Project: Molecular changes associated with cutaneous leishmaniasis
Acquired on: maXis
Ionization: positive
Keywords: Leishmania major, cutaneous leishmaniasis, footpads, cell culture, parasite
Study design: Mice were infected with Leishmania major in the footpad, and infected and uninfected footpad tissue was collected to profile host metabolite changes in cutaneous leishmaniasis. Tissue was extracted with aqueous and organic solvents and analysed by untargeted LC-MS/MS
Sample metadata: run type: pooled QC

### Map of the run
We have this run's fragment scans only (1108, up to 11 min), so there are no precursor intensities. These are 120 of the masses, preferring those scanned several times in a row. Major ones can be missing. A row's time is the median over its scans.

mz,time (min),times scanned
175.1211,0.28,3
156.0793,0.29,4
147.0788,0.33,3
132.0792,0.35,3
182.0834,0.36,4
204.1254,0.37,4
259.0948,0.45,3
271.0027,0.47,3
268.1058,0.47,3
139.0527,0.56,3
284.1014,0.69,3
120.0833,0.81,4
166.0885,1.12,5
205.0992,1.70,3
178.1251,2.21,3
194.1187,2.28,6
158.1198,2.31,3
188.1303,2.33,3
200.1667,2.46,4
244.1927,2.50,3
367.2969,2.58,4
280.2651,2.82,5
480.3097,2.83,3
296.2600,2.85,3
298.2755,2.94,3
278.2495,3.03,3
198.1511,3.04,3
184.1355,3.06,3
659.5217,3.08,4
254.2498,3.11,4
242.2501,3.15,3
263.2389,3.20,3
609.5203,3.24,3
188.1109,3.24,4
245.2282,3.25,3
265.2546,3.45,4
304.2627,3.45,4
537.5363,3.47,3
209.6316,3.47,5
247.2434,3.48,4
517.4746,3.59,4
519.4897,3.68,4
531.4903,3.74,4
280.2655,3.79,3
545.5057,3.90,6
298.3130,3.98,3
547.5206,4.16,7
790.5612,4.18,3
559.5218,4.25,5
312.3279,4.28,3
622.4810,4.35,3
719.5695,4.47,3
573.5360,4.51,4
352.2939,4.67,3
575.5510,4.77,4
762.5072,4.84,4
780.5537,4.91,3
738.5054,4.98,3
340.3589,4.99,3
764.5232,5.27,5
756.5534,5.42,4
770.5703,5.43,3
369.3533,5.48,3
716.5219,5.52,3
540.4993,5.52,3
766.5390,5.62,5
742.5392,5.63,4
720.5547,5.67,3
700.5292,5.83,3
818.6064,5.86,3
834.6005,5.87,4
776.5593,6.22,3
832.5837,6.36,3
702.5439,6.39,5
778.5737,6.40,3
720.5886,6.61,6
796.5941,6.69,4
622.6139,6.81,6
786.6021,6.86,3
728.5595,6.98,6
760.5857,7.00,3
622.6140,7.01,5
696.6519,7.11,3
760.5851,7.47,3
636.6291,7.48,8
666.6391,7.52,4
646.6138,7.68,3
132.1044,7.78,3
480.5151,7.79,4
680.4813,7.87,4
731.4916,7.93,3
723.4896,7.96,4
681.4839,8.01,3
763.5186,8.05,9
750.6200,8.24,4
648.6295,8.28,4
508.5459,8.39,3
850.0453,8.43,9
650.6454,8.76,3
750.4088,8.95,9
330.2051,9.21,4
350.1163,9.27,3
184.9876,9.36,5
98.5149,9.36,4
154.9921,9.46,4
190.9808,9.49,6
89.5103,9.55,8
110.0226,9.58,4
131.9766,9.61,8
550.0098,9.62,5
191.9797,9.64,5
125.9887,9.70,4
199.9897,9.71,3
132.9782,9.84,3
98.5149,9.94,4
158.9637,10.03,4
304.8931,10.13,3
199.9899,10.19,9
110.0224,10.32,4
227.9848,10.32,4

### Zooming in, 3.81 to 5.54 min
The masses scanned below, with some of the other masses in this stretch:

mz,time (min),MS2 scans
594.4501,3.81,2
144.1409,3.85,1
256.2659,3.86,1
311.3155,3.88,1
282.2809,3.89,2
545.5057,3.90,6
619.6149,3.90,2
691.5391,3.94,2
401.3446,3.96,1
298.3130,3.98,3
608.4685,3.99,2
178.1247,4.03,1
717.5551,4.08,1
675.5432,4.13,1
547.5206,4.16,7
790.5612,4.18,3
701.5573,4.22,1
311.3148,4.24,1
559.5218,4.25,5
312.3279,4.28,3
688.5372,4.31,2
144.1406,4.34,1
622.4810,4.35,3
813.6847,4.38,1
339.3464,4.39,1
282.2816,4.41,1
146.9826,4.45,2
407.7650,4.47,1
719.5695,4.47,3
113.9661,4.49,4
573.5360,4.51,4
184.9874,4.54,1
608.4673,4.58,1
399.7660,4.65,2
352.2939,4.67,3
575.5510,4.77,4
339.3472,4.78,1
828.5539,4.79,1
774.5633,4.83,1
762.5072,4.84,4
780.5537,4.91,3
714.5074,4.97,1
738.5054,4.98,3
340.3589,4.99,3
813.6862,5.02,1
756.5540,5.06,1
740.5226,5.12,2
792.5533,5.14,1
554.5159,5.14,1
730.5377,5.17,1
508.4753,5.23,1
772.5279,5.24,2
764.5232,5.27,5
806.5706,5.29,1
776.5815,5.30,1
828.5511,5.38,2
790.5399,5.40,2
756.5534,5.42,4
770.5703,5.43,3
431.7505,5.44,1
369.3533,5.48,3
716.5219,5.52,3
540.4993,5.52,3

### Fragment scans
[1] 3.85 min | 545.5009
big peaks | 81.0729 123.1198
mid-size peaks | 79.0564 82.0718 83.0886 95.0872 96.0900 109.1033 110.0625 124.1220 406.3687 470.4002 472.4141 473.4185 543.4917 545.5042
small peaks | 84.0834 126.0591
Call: Not annotated.

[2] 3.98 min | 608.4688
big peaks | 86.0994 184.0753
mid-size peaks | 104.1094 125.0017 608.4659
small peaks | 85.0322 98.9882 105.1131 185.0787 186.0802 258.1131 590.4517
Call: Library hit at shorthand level: LPC 24:0 | C32H66NO7P | [M+H]+. The spectrum gives chain length, not branching or attachment site.
Fragment ions: 590.4517 C32H65NO6P+ loss of H2O; 608.4659 precursor

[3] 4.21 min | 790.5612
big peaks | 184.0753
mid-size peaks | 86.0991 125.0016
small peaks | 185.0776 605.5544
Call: Ion C42H81NO10P+, likely [M+H]+ of C42H80NO10P; structure open.
Fragment ions: 125.0016 C2H6O4P+

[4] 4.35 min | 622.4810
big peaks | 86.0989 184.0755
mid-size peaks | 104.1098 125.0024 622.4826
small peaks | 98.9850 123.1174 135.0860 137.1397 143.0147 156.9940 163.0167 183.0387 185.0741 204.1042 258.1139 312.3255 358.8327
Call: [M+H]+ of PC O-25:0, C33H68NO7P.
Fragment ions: 98.9850 H4O4P+; 123.1174 C9H15+; 184.0755 C12H10NO+; 204.1042 C12H14NO2+; 312.3255 C20H42NO+; 622.4826 precursor

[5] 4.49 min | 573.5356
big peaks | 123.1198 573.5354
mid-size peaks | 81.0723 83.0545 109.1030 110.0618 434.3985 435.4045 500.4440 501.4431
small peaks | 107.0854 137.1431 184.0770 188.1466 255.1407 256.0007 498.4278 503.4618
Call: No annotation.

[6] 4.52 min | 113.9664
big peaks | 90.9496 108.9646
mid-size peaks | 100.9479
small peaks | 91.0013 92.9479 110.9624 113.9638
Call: Reads as inorganic or metal-containing ion. This scan alone may not settle the call.

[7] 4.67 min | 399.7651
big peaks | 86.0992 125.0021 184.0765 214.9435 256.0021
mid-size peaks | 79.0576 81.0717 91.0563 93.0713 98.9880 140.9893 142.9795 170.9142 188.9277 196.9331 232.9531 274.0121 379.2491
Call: Not annotated.

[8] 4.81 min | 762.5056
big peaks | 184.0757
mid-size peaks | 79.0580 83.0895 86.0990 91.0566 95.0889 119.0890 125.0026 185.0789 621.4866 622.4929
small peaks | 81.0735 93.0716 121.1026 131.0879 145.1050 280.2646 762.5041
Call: The ion is C43H73NO8P+. This scan alone may not settle the call.
Fragment ions: 93.0716 C7H9+; 121.1026 C9H13+; 184.0757 C12H10NO+; 280.2646 C18H34NO+; 762.5041 precursor

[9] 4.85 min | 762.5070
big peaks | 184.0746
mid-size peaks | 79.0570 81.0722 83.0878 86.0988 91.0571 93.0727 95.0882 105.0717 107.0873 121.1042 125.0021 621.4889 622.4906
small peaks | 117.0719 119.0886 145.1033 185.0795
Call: The ion is C43H73NO8P+.
Fragment ions: 105.0717 C8H9+; 621.4889 C41H65O4+

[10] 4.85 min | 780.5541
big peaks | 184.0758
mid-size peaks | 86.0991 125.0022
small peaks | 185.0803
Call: Fragments are those of a phosphatidylcholine. Mass fits PC 36:5, C44H78NO8P, as [M+H]+.
Fragment ions: 184.0758 C12H10NO+

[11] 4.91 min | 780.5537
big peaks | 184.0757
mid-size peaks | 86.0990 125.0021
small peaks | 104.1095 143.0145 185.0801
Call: PC 36:5, C44H78NO8P, [M+H]+; phosphatidylcholine by its class-specific fragments.
Fragment ions: 184.0757 C12H10NO+

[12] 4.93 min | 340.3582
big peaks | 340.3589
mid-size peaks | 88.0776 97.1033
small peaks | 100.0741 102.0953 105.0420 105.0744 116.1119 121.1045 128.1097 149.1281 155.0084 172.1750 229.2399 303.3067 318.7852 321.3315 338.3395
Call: Best ion formula, uncertain: C22H46NO+. This scan alone may not settle the call.

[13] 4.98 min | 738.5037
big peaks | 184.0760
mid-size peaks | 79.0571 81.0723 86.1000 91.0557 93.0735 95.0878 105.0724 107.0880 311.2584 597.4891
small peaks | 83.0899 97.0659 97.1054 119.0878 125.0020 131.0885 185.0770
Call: The ion is C41H73NO8P+. This scan alone may not settle the call.
Fragment ions: 91.0557 C7H7+; 97.0659 C6H9O+; 184.0760 C12H10NO+; 311.2584 C19H35O3+; 597.4891 C39H65O4+

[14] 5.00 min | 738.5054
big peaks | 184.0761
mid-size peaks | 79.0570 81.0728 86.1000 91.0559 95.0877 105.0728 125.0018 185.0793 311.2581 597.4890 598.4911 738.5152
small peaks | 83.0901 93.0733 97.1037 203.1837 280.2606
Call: The ion is C41H73NO8P+.
Fragment ions: 91.0559 C7H7+; 184.0761 C12H10NO+; 311.2581 C19H35O3+; 597.4890 C39H65O4+; 738.5152 precursor

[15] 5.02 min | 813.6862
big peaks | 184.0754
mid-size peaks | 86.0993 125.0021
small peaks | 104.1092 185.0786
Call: SM 42:2;O2, C47H93N2O6P, [M+H]+; sphingomyelin by its class-specific fragments. Sum composition; the individual chains are not resolved.

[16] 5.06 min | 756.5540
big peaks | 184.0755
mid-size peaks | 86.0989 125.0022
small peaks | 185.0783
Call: phosphatidylcholine; PC 34:3; C42H78NO8P; [M+H]+. Only the total of carbons and double bonds is known.

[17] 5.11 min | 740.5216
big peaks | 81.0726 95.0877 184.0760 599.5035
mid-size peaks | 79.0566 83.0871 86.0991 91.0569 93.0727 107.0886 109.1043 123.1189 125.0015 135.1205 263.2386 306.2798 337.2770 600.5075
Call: The ion is C41H75NO8P+. This scan alone may not settle the call. Much of the strong signal is not assigned to this ion.

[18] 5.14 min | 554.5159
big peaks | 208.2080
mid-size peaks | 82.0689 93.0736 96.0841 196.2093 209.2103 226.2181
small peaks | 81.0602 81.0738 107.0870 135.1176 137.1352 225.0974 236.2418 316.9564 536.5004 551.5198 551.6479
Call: Ion C34H68NO4+, likely [M+H]+ of C34H67NO4; structure open.
Fragment ions: 107.0870 C8H11+; 208.2080 C14H26N+; 226.2181 C14H28NO+; 536.5004 C34H66NO3+ loss of H2O

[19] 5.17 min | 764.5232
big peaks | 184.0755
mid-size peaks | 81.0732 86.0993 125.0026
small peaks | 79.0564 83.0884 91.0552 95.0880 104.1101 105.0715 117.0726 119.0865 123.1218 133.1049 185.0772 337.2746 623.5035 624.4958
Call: The ion is C43H75NO8P+.
Fragment ions: 91.0552 C7H7+; 119.0865 C9H11+; 337.2746 C21H37O3+; 623.5035 C41H67O4+

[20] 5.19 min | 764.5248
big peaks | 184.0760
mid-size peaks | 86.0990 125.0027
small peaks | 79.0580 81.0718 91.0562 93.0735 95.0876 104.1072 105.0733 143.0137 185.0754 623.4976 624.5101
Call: The ion is C43H75NO8P+.
Fragment ions: 184.0760 C12H10NO+

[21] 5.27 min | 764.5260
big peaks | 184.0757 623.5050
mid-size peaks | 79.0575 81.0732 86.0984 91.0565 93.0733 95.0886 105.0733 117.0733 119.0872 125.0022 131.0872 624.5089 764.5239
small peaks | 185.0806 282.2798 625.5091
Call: The ion is C43H75NO8P+.
Fragment ions: 119.0872 C9H11+; 131.0872 C10H11+; 184.0757 C12H10NO+; 282.2798 C18H36NO+; 623.5050 C41H67O4+; 764.5239 precursor

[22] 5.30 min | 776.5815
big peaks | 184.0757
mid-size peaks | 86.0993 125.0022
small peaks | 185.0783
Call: Ion C42H83NO9P+, likely [M+H]+ of C42H82NO9P; structure open. Likely class: Glycerophospholipids.
Fragment ions: 184.0757 C12H10NO+

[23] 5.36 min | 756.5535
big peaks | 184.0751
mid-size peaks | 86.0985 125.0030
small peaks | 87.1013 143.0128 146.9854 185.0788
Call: [M+H]+ of PC 34:3, C42H78NO8P.

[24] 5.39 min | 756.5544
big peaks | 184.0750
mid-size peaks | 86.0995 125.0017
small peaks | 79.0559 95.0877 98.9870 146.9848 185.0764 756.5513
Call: [M+H]+ of PC 34:3, C42H78NO8P.
Fragment ions: 125.0017 C2H6O4P+

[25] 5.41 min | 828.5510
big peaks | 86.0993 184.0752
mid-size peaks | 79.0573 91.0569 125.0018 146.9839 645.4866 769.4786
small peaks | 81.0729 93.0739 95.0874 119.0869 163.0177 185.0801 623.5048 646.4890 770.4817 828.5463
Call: Best ion formula, uncertain: C46H80NNaO8P+.
Fragment ions: 119.0869 C9H11+; 146.9839 C4H4O4P+; 769.4786 C43H71NaO8P+ loss of C3H9N; 770.4817 C42H70NNaO8P+ loss of C4H10; 828.5463 precursor

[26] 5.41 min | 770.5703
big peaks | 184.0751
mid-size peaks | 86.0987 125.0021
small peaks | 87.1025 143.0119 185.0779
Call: The ion is C43H81NO8P+. Likely class: Glycerophospholipids.

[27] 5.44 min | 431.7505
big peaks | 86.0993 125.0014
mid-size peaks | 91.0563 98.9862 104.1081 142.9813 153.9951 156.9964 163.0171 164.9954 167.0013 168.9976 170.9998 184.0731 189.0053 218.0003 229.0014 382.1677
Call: Unassigned.

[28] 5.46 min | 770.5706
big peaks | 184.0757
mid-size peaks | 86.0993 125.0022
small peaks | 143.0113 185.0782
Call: The ion is C43H81NO8P+. Likely class: Glycerophospholipids.
Fragment ions: 184.0757 C12H10NO+

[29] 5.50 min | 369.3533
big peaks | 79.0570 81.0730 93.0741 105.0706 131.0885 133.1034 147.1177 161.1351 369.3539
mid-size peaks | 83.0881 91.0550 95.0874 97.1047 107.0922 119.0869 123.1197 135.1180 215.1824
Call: Best ion formula, uncertain: C27H45+. Much of the strong signal is not assigned to this ion.

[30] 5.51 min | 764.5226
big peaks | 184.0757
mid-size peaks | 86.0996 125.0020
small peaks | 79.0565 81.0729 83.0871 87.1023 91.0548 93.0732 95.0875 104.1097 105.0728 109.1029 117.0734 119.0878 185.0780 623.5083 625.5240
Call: The ion is C43H75NO8P+. Likely class: Glycerophospholipids. This scan alone may not settle the call.
Fragment ions: 83.0871 C6H11+; 91.0548 C7H7+; 109.1029 C8H13+; 184.0757 C12H10NO+; 623.5083 C41H67O4+; 625.5240 C41H69O4+

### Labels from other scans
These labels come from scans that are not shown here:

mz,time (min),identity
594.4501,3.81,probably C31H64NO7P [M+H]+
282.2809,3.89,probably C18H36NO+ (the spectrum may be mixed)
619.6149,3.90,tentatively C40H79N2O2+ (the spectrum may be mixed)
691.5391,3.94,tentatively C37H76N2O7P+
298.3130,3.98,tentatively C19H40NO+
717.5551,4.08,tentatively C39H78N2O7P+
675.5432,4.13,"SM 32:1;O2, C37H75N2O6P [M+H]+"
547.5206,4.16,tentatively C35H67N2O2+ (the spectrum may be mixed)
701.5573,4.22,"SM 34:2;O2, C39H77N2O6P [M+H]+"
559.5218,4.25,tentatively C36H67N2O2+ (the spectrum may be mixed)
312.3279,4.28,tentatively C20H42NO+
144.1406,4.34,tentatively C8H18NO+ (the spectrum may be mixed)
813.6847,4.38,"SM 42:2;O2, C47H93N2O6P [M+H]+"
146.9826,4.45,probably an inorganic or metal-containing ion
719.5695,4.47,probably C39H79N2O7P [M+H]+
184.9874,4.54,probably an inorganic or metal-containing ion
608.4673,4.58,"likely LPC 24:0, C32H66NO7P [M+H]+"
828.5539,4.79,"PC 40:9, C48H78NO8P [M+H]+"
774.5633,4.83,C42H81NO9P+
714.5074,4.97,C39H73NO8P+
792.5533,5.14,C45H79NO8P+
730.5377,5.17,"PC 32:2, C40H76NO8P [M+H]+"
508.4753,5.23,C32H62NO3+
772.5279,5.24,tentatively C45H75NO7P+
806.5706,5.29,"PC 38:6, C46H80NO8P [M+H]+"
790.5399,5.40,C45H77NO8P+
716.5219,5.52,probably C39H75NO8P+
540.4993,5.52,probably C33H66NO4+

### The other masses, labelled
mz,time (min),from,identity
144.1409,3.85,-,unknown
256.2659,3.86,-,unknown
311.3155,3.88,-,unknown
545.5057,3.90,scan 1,unknown
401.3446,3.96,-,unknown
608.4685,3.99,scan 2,"putatively LPC 24:0, C32H66NO7P [M+H]+"
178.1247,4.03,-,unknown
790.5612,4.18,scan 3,probably C42H80NO10P [M+H]+
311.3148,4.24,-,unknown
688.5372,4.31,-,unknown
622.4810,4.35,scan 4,"PC O-25:0, C33H68NO7P [M+H]+"
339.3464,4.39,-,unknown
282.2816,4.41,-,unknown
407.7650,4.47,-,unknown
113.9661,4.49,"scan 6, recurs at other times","probably an inorganic or metal-containing ion (perhaps background, or a peak's tail)"
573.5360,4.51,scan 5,unknown
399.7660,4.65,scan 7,unknown
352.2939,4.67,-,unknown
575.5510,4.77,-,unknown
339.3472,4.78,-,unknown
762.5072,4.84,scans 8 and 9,probably C43H73NO8P+
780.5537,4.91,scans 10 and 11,"PC 36:5, C44H78NO8P [M+H]+"
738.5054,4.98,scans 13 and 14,probably C41H73NO8P+
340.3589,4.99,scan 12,tentatively C22H46NO+
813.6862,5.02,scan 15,"SM 42:2;O2, C47H93N2O6P [M+H]+"
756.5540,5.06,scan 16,"PC 34:3, C42H78NO8P [M+H]+"
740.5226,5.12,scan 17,probably C41H75NO8P+ (the spectrum may be mixed)
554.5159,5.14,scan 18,probably C34H67NO4 [M+H]+
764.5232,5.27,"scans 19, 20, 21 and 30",C43H75NO8P+
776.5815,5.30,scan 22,probably C42H82NO9P [M+H]+
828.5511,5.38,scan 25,tentatively C46H80NNaO8P+
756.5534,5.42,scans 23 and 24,"PC 34:3, C42H78NO8P [M+H]+"
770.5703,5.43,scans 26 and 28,C43H81NO8P+
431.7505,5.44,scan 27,unknown
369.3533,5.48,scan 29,tentatively C27H45+ (the spectrum may be mixed)